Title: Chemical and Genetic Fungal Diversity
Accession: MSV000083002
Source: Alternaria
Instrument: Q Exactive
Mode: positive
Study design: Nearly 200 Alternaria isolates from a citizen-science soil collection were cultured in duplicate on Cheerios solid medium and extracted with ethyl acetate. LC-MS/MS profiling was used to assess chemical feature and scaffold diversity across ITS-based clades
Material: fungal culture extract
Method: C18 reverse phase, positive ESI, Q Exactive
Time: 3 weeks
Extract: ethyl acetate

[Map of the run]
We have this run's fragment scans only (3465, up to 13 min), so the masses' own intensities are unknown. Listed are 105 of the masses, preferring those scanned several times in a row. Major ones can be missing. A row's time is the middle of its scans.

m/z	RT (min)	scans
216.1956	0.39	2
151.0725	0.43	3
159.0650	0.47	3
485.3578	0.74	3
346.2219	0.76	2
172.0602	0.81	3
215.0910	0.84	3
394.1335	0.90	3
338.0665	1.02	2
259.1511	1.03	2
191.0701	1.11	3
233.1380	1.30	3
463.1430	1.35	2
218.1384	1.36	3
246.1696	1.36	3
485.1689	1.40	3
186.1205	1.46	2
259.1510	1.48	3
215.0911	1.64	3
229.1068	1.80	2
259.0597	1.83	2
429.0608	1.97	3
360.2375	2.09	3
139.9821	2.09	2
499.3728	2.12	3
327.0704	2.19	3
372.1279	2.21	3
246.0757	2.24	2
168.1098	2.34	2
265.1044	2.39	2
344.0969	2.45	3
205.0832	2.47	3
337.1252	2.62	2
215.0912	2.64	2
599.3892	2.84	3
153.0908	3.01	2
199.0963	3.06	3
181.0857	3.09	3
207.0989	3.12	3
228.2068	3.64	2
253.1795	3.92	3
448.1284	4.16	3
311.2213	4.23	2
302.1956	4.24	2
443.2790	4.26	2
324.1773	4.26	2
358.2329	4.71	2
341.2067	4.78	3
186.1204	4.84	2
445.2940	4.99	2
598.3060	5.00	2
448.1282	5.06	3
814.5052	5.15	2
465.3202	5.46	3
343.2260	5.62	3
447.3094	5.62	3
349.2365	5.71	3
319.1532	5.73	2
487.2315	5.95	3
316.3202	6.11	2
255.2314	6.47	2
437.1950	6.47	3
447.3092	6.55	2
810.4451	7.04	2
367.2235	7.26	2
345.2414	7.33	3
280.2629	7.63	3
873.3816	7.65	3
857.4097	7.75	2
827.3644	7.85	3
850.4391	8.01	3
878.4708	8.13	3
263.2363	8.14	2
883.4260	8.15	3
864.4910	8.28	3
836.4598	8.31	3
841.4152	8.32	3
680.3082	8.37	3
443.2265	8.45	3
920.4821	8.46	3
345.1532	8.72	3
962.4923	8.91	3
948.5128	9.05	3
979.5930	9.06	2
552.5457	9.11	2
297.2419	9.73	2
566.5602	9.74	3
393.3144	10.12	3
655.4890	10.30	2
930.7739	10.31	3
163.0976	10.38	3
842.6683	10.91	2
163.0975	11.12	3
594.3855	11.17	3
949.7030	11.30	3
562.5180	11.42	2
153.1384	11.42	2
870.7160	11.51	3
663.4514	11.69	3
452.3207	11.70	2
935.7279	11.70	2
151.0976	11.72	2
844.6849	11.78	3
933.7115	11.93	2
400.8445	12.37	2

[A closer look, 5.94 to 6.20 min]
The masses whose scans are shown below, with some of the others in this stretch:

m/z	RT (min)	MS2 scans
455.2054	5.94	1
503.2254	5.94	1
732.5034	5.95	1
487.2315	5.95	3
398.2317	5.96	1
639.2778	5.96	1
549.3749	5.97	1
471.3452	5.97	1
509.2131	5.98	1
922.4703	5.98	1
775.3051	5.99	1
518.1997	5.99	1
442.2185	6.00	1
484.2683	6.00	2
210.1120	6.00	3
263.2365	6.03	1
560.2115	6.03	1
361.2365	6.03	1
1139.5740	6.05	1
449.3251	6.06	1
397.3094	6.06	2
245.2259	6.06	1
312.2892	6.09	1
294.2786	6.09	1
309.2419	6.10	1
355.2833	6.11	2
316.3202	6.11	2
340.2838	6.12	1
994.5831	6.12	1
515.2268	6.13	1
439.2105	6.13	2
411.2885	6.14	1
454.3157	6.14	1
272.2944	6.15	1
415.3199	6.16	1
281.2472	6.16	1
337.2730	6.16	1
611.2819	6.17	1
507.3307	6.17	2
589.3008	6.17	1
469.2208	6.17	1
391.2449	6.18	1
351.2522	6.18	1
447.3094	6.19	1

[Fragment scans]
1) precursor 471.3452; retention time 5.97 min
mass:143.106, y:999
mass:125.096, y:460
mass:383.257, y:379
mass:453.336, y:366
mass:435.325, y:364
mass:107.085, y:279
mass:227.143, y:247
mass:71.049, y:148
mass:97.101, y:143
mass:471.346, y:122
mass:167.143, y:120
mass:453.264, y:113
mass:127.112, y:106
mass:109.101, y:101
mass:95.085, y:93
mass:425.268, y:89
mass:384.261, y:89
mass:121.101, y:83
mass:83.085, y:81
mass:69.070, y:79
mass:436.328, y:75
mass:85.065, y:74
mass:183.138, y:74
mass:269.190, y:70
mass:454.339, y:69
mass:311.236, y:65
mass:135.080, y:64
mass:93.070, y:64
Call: Composition C30H47O4+; not identified further.
Annotated peaks: 69.070 = C5H9+; 71.049 = C4H7O+; 83.085 = C6H11+; 85.065 = C5H9O+; 93.070 = C7H9+; 95.085 = C7H11+; 97.101 = C7H13+; 107.085 = C8H11+; 109.101 = C8H13+; 125.096 = C8H13O+; 127.112 = C8H15O+; 135.080 = C9H11O+; 143.106 = C8H15O2+; 167.143 = C11H19O+; 183.138 = C11H19O2+; 227.143 = C16H19O+; 269.190 = C19H25O+; 311.236 = C22H31O+ loss of C8H16O3; 383.257 = C25H35O3+ loss of C5H12O; 435.325 = C30H43O2+ loss of 2 H2O; 453.336 = C30H45O3+ loss of H2O; 471.346 = C30H47O4+ (precursor)

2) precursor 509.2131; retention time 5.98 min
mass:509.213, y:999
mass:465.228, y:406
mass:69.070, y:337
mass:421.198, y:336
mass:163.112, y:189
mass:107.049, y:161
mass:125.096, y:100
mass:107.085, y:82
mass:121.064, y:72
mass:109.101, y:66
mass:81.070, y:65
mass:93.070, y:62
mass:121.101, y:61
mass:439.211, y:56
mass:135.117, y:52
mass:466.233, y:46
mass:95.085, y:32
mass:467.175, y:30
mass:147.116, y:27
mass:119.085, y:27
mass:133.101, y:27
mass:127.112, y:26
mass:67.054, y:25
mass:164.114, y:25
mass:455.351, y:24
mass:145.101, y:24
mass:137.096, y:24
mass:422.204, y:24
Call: Ion formula probably C27H34NaO8+. Another ion of the same compound would help confirm this.
Annotated peaks: 67.054 = C5H7+; 69.070 = C5H9+; 81.070 = C6H9+; 93.070 = C7H9+; 95.085 = C7H11+; 107.049 = C7H7O+; 107.085 = C8H11+; 109.101 = C8H13+; 119.085 = C9H11+; 121.064 = C8H9O+; 125.096 = C8H13O+; 127.112 = C8H15O+; 133.101 = C10H13+; 135.117 = C10H15+; 137.096 = C9H13O+; 145.101 = C11H13+; 147.116 = C11H15+; 163.112 = C11H15O+; 421.198 = C24H30NaO5+ loss of C3H4O3; 439.211 = C26H31O6+ loss of CH3NaO2; 509.213 = C27H34NaO8+ (precursor)

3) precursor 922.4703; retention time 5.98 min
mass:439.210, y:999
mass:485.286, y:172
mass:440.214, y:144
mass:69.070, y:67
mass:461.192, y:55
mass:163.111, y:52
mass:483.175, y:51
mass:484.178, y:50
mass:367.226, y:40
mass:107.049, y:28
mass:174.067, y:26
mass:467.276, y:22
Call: Fragments with one fitting formula: 163.111 C11H15O+, 69.070 C5H9+.

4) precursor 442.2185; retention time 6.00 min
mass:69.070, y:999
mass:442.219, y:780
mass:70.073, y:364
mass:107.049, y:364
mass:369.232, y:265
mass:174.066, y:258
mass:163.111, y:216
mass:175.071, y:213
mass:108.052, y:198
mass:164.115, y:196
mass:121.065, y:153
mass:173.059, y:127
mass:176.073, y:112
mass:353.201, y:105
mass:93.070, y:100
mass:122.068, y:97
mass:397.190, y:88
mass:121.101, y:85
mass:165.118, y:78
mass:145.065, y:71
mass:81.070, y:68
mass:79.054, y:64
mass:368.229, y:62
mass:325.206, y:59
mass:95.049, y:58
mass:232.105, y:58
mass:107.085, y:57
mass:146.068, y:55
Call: Fragments with one fitting formula: 163.111 C11H15O+, 121.065 C8H9O+, 107.085 C8H11+, 107.049 C7H7O+, 95.049 C6H7O+, 93.070 C7H9+, 81.070 C6H9+, 79.054 C6H7+, 69.070 C5H9+.

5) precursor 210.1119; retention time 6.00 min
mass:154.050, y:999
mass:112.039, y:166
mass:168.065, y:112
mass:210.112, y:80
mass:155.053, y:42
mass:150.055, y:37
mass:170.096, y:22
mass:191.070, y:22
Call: Ion C11H16NO3+, likely [M+H]+ of C11H15NO3; structure open.
Annotated peaks: 112.039 = C5H6NO2+ loss of C6H10O; 154.050 = C7H8NO3+ loss of C4H8; 168.065 = C8H10NO3+ loss of C3H6; 210.112 = C11H16NO3+ (precursor)

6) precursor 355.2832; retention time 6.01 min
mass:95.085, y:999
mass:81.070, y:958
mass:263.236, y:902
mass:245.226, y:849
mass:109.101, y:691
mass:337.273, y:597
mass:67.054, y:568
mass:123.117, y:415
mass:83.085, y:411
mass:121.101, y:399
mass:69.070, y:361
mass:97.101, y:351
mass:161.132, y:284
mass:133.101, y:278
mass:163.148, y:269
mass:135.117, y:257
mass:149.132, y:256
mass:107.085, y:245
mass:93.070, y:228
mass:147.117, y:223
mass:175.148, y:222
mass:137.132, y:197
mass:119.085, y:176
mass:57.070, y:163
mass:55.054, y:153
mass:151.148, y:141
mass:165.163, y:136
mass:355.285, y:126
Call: Composition C21H39O4+; not identified further.
Annotated peaks: 55.054 = C4H7+; 57.070 = C4H9+; 67.054 = C5H7+; 69.070 = C5H9+; 81.070 = C6H9+; 83.085 = C6H11+; 93.070 = C7H9+; 95.085 = C7H11+; 97.101 = C7H13+; 107.085 = C8H11+; 109.101 = C8H13+; 119.085 = C9H11+; 123.117 = C9H15+; 133.101 = C10H13+; 135.117 = C10H15+; 137.132 = C10H17+; 147.117 = C11H15+; 149.132 = C11H17+; 151.148 = C11H19+; 161.132 = C12H17+; 163.148 = C12H19+ loss of C9H20O4; 165.163 = C12H21+ loss of C9H18O4; 175.148 = C13H19+; 245.226 = C18H29+; 263.236 = C18H31O+ loss of C3H8O3; 337.273 = C21H37O3+ loss of H2O; 355.285 = C21H39O4+ (precursor)

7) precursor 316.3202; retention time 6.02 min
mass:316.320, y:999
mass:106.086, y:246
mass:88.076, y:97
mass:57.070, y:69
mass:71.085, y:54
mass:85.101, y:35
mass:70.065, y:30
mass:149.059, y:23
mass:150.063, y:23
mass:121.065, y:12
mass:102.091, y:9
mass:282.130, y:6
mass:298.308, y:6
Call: Composition C19H42NO2+; not identified further.
Annotated peaks: 57.070 = C4H9+; 71.085 = C5H11+; 85.101 = C6H13+; 316.320 = C19H42NO2+ (precursor)

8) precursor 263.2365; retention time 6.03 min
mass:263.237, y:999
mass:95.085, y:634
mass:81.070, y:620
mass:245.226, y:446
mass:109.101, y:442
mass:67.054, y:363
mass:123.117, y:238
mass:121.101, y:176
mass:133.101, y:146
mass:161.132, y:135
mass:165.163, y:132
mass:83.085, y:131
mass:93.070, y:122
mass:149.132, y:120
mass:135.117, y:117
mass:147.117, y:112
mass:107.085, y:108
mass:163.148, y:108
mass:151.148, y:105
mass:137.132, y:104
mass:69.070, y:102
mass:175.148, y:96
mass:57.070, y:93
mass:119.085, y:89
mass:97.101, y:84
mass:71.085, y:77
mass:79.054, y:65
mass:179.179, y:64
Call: Composition C18H31O+; not identified further. Class: Fatty Acyls.
Annotated peaks: 57.070 = C4H9+; 67.054 = C5H7+ loss of C13H24O; 69.070 = C5H9+ loss of C13H22O; 71.085 = C5H11+ loss of C13H20O; 79.054 = C6H7+ loss of C12H24O; 81.070 = C6H9+ loss of C12H22O; 83.085 = C6H11+ loss of C12H20O; 93.070 = C7H9+ loss of C11H22O; 95.085 = C7H11+ loss of C11H20O; 97.101 = C7H13+ loss of C11H18O; 107.085 = C8H11+ loss of C10H20O; 109.101 = C8H13+ loss of C10H18O; 119.085 = C9H11+ loss of C9H20O; 123.117 = C9H15+ loss of C9H16O; 133.101 = C10H13+ loss of C8H18O; 135.117 = C10H15+ loss of C8H16O; 137.132 = C10H17+ loss of C8H14O; 147.117 = C11H15+ loss of C7H16O; 149.132 = C11H17+ loss of C7H14O; 151.148 = C11H19+ loss of C7H12O; 161.132 = C12H17+ loss of C6H14O; 163.148 = C12H19+ loss of C6H12O; 165.163 = C12H21+ loss of C6H10O; 175.148 = C13H19+ loss of C5H12O; 179.179 = C13H23+ loss of C5H8O; 245.226 = C18H29+ loss of H2O; 263.237 = C18H31O+ (precursor)

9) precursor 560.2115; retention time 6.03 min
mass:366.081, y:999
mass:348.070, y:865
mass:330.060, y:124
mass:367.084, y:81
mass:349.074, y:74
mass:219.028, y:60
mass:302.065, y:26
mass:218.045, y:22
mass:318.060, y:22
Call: Not annotated.

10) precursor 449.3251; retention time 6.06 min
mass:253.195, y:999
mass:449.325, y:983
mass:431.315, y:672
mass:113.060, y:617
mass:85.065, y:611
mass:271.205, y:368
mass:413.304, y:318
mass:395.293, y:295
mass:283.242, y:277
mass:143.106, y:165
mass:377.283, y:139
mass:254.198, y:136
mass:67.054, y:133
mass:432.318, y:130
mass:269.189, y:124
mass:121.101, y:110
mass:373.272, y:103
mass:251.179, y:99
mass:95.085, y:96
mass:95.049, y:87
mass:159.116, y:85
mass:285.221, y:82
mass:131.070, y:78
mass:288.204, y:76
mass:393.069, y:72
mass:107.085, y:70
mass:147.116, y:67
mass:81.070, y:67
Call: Ion formula probably C27H45O5+.
Annotated peaks: 67.054 = C5H7+; 81.070 = C6H9+; 85.065 = C5H9O+; 95.049 = C6H7O+; 95.085 = C7H11+; 107.085 = C8H11+; 113.060 = C6H9O2+; 131.070 = C6H11O3+; 143.106 = C8H15O2+; 147.116 = C11H15+; 159.116 = C12H15+; 271.205 = C19H27O+ loss of C8H18O4; 283.242 = C21H31+ loss of C6H14O5; 285.221 = C20H29O+ loss of C7H16O4; 373.272 = C24H37O3+ loss of C3H8O2; 377.283 = C27H37O+; 395.293 = C27H39O2+ loss of 3 H2O; 413.304 = C27H41O3+ loss of 2 H2O; 431.315 = C27H43O4+ loss of H2O; 449.325 = C27H45O5+ (precursor)

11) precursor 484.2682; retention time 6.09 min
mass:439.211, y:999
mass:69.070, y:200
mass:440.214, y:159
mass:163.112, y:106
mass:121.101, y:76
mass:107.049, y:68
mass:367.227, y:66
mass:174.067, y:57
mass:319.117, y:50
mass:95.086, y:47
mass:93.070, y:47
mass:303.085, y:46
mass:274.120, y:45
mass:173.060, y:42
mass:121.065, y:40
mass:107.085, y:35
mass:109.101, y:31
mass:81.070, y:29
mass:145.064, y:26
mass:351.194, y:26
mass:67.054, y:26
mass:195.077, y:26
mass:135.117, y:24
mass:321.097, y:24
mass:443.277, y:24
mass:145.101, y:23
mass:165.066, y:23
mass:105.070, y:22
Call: Ion formula probably C26H39NNaO6+. A better scan would help confirm this.

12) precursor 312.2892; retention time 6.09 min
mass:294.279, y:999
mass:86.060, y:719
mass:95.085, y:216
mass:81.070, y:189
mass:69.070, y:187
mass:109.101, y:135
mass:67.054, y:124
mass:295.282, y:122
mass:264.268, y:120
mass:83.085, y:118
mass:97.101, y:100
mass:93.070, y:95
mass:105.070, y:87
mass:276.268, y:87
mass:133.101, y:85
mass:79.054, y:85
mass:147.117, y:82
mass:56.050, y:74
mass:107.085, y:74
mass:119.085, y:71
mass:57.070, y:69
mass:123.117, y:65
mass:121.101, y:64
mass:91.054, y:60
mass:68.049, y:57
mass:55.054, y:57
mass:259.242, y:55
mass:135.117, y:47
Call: Tentatively the lipid SPB 19:2;O2 (C19H37NO2, [M+H]+).
Annotated peaks: 55.054 = C4H7+; 56.050 = C3H6N+; 57.070 = C4H9+; 67.054 = C5H7+; 68.049 = C4H6N+; 69.070 = C5H9+; 79.054 = C6H7+; 81.070 = C6H9+; 83.085 = C6H11+; 86.060 = C4H8NO+; 91.054 = C7H7+; 93.070 = C7H9+; 95.085 = C7H11+; 97.101 = C7H13+; 105.070 = C8H9+; 107.085 = C8H11+; 109.101 = C8H13+; 119.085 = C9H11+; 123.117 = C9H15+ loss of C10H23NO2; 133.101 = C10H13+; 135.117 = C10H15+; 147.117 = C11H15+; 259.242 = C19H31+ loss of 2 H2O + NH3; 264.268 = C18H34N+ loss of CH4O2; 276.268 = C19H34N+ loss of 2 H2O; 294.279 = C19H36NO+ loss of H2O

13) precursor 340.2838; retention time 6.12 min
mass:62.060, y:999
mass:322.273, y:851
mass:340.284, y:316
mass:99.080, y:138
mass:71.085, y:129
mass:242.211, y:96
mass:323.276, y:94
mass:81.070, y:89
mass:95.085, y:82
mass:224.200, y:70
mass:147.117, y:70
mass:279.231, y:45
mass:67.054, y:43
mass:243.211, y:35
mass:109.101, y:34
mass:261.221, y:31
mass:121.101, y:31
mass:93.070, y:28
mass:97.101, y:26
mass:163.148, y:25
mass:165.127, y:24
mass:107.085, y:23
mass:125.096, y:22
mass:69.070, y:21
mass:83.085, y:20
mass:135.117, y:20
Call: Ion C20H38NO3+, likely [M+H]+ of C20H37NO3; structure open. Class: Organonitrogen compounds.
Annotated peaks: 62.060 = C2H8NO+; 67.054 = C5H7+; 71.085 = C5H11+; 81.070 = C6H9+; 95.085 = C7H11+; 99.080 = C6H11O+; 147.117 = C11H15+; 224.200 = C14H26NO+ loss of C6H12O2; 242.211 = C14H28NO2+ loss of C6H10O; 279.231 = C18H31O2+ loss of C2H7NO; 322.273 = C20H36NO2+ loss of H2O; 340.284 = C20H38NO3+ (precursor)

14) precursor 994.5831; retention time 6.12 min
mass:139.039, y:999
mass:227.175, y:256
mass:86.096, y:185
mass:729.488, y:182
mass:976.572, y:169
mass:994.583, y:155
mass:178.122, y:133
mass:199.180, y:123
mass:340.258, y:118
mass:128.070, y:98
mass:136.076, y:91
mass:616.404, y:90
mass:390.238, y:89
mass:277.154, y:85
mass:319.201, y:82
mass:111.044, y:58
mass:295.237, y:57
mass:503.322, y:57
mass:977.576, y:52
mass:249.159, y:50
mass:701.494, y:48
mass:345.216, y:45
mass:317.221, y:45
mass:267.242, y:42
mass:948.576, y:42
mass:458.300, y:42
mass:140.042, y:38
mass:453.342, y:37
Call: Neutral losses: H2O to 976.572. Fragments with one fitting formula: 139.039 C7H7O3+, 136.076 C8H10NO+, 128.070 C6H10NO2+, 111.044 C6H7O2+, 86.096 C5H12N+. Possible markers: 86.096 (leucine or isoleucine immonium).

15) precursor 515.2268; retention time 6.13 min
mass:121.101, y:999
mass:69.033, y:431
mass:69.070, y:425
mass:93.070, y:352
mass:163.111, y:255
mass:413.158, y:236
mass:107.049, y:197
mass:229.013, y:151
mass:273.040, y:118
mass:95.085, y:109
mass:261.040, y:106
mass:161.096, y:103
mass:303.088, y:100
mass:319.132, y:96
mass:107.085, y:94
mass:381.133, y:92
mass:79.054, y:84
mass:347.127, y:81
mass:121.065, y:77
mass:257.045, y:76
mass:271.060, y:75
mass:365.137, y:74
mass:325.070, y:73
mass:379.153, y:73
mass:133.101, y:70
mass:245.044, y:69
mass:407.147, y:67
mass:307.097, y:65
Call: Ion formula probably C28H35O9+.
Annotated peaks: 69.033 = C4H5O+; 69.070 = C5H9+; 79.054 = C6H7+; 93.070 = C7H9+; 95.085 = C7H11+; 107.049 = C7H7O+; 107.085 = C8H11+; 121.065 = C8H9O+; 133.101 = C10H13+; 161.096 = C11H13O+; 163.111 = C11H15O+; 245.044 = C13H9O5+; 257.045 = C14H9O5+; 261.040 = C13H9O6+; 271.060 = C15H11O5+; 273.040 = C14H9O6+; 307.097 = C19H15O4+; 319.132 = C21H19O3+ loss of C7H16O6; 325.070 = C18H13O6+ loss of C10H22O3; 365.137 = C22H21O5+ loss of C6H14O4; 379.153 = C23H23O5+ loss of C5H12O4; 381.133 = C22H21O6+ loss of C6H14O3; 413.158 = C23H25O7+ loss of C5H10O2

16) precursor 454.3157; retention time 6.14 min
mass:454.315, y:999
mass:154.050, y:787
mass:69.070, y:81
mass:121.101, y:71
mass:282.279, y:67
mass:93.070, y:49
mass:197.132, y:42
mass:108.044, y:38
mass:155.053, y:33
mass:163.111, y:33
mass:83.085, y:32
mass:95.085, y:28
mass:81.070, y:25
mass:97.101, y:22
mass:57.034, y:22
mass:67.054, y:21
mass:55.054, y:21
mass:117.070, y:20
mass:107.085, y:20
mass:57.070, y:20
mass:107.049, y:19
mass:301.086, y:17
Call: Ion formula probably C25H44NO6+. Another ion of the same compound would help confirm this.
Annotated peaks: 69.070 = C5H9+; 83.085 = C6H11+; 93.070 = C7H9+; 108.044 = C6H6NO+; 154.050 = C7H8NO3+; 163.111 = C11H15O+; 197.132 = C15H17+; 282.279 = C18H36NO+ loss of C7H8O5; 454.315 = C25H44NO6+ (precursor)

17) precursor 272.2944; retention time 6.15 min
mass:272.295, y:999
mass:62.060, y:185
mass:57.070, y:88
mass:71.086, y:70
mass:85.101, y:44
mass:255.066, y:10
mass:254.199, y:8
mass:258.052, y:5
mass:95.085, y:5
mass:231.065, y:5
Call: Composition C17H38NO+; not identified further.
Annotated peaks: 57.070 = C4H9+; 62.060 = C2H8NO+; 71.086 = C5H11+; 85.101 = C6H13+ loss of C11H25NO; 272.295 = C17H38NO+ (precursor)

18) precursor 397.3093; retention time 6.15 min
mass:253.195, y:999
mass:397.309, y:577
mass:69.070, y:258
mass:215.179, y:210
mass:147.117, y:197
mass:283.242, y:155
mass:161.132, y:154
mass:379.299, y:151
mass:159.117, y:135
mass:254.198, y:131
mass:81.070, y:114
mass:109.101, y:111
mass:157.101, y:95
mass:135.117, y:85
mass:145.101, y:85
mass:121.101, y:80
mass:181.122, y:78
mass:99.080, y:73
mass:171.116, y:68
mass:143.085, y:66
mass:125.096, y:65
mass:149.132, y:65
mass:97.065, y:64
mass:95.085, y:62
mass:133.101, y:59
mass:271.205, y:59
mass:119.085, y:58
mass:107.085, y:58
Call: Composition C27H41O2+; not identified further.
Annotated peaks: 69.070 = C5H9+; 81.070 = C6H9+; 95.085 = C7H11+; 97.065 = C6H9O+; 99.080 = C6H11O+; 107.085 = C8H11+; 109.101 = C8H13+; 119.085 = C9H11+; 125.096 = C8H13O+; 133.101 = C10H13+; 135.117 = C10H15+; 143.085 = C11H11+; 145.101 = C11H13+; 147.117 = C11H15+; 149.132 = C11H17+; 157.101 = C12H13+; 159.117 = C12H15+; 161.132 = C12H17+; 171.116 = C13H15+; 181.122 = C11H17O2+; 215.179 = C16H23+ loss of C11H18O2; 253.195 = C19H25+ loss of C8H16O2; 271.205 = C19H27O+ loss of C8H14O; 283.242 = C21H31+ loss of C6H10O2; 379.299 = C27H39O+ loss of H2O; 397.309 = C27H41O2+ (precursor)

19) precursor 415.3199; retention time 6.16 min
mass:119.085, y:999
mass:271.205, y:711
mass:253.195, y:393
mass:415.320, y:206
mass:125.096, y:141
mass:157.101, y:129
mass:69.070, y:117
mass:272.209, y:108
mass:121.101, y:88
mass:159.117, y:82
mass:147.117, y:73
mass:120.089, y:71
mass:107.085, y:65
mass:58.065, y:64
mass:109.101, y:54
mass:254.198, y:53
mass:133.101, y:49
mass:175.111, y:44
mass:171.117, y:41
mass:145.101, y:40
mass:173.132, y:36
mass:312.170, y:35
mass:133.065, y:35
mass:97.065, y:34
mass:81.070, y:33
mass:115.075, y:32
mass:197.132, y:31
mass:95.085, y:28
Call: Level 3: C27H42O3 | [M+H]+ | diosgenin or isomer | CC1CCC2(OC1)OC1CC3C4CC=C5CC(O)CCC5(C)C4CCC3(C)C1C2C. Class: Prenol lipids.
Annotated peaks: 81.070 = C6H9+; 95.085 = C7H11+; 107.085 = C8H11+; 109.101 = C8H13+; 119.085 = C9H11+; 133.101 = C10H13+; 145.101 = C11H13+; 147.117 = C11H15+; 157.101 = C12H13+; 159.117 = C12H15+; 171.117 = C13H15+; 173.132 = C13H17+; 175.111 = C12H15O+; 197.132 = C15H17+; 253.195 = C19H25+ loss of C8H18O3; 271.205 = C19H27O+ loss of C8H16O2; 415.320 = C27H43O3+ (precursor)

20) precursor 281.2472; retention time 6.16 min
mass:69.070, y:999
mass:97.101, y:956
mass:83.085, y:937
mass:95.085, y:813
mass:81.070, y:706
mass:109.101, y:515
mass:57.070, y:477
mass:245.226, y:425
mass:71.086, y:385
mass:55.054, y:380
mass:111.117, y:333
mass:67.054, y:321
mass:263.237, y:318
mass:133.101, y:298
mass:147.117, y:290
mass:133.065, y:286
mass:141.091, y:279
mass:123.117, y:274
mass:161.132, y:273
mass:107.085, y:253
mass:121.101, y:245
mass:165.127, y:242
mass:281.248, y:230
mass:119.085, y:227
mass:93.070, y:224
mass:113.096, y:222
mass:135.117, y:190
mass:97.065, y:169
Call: Composition C18H33O2+; not identified further. Class: Fatty Acyls.
Annotated peaks: 55.054 = C4H7+; 57.070 = C4H9+; 67.054 = C5H7+; 69.070 = C5H9+; 71.086 = C5H11+; 81.070 = C6H9+; 83.085 = C6H11+ loss of C12H22O2; 93.070 = C7H9+ loss of C11H24O2; 95.085 = C7H11+ loss of C11H22O2; 97.065 = C6H9O+ loss of C12H24O; 97.101 = C7H13+ loss of C11H20O2; 107.085 = C8H11+ loss of C10H22O2; 109.101 = C8H13+ loss of C10H20O2; 111.117 = C8H15+ loss of C10H18O2; 113.096 = C7H13O+ loss of C11H20O; 119.085 = C9H11+; 123.117 = C9H15+ loss of C9H18O2; 133.101 = C10H13+; 135.117 = C10H15+ loss of C8H18O2; 141.091 = C8H13O2+ loss of C10H20; 147.117 = C11H15+; 165.127 = C11H17O+ loss of C7H16O; 245.226 = C18H29+ loss of 2 H2O; 263.237 = C18H31O+ loss of H2O; 281.248 = C18H33O2+ (precursor)

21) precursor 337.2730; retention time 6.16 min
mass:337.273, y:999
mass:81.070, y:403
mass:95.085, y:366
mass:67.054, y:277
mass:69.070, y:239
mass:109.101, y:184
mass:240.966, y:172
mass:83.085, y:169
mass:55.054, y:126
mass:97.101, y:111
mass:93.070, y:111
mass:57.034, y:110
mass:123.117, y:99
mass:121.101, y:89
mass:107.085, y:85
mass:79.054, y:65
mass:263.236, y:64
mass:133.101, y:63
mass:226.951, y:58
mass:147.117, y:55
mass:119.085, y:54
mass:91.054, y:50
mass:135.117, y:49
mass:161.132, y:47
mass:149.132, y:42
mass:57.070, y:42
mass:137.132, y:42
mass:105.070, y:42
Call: Tentatively the lipid MG 18:2 (C21H38O4, [M+H-H2O]+).
Annotated peaks: 55.054 = C4H7+; 57.034 = C3H5O+; 57.070 = C4H9+; 67.054 = C5H7+; 69.070 = C5H9+; 79.054 = C6H7+; 81.070 = C6H9+; 83.085 = C6H11+; 91.054 = C7H7+; 93.070 = C7H9+; 95.085 = C7H11+; 97.101 = C7H13+; 105.070 = C8H9+; 107.085 = C8H11+; 109.101 = C8H13+; 119.085 = C9H11+; 123.117 = C9H15+; 133.101 = C10H13+; 135.117 = C10H15+; 137.132 = C10H17+; 147.117 = C11H15+ loss of C10H22O3; 149.132 = C11H17+ loss of C10H20O3; 161.132 = C12H17+ loss of C9H20O3; 263.236 = C18H31O+ loss of C3H6O2; 337.273 = C21H37O3+ (precursor)

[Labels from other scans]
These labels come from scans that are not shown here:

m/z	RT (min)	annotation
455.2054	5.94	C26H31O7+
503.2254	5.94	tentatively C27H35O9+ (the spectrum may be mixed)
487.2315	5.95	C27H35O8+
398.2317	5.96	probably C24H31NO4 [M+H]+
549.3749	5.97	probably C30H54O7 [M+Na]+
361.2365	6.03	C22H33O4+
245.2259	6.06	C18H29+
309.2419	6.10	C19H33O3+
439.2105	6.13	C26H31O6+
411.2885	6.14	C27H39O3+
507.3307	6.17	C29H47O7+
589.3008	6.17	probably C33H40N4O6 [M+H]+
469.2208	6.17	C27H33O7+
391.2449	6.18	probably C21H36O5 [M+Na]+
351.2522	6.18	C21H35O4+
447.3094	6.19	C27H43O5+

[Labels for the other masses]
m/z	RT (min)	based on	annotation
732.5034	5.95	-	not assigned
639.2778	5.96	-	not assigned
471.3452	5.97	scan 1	C30H47O4+
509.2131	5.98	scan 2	tentatively C27H34NaO8+
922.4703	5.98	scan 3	not assigned
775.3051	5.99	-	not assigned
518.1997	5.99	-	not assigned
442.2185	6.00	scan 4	not assigned
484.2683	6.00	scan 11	tentatively C26H39NNaO6+
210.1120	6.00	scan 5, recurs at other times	probably C11H15NO3 [M+H]+ (perhaps background, or a peak's tail)
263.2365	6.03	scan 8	C18H31O+
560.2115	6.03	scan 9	not assigned
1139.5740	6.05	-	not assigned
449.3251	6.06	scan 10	tentatively C27H45O5+
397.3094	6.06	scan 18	C27H41O2+
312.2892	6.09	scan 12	tentatively SPB 19:2;O2, C19H37NO2 [M+H]+
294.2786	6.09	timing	probably [M+H-H2O]+ of the molecule that gives 312.2892 (tentatively SPB 19:2;O2)
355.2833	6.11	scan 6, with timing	probably [M+H]+ of the molecule that gives 337.2730 (tentatively MG 18:2)
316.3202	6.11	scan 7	C19H42NO2+
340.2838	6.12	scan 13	probably C20H37NO3 [M+H]+
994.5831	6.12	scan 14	not assigned
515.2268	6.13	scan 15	tentatively C28H35O9+
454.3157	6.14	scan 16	tentatively C25H44NO6+
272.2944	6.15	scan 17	C17H38NO+
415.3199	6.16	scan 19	tentatively diosgenin or an isomer, C27H42O3 [M+H]+
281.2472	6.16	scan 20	C18H33O2+
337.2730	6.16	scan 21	tentatively MG 18:2, C21H38O4 [M+H-H2O]+
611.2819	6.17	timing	probably [M+Na]+ of the molecule that gives 589.3008 (C33H40N4O6)

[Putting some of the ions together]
- At 6.09 min, 2 masses probably come from one molecule, tentatively SPB 19:2;O2 (C19H37NO2): 312.2892 [M+H]+ and 294.2786 [M+H-H2O]+.
- At 6.16 min, 2 masses probably come from one molecule, tentatively MG 18:2 (C21H38O4): 337.2730 [M+H-H2O]+ and 355.2833 [M+H]+.
- At 6.17 min, 2 masses probably come from one molecule, C33H40N4O6: 589.3008 [M+H]+ and 611.2819 [M+Na]+.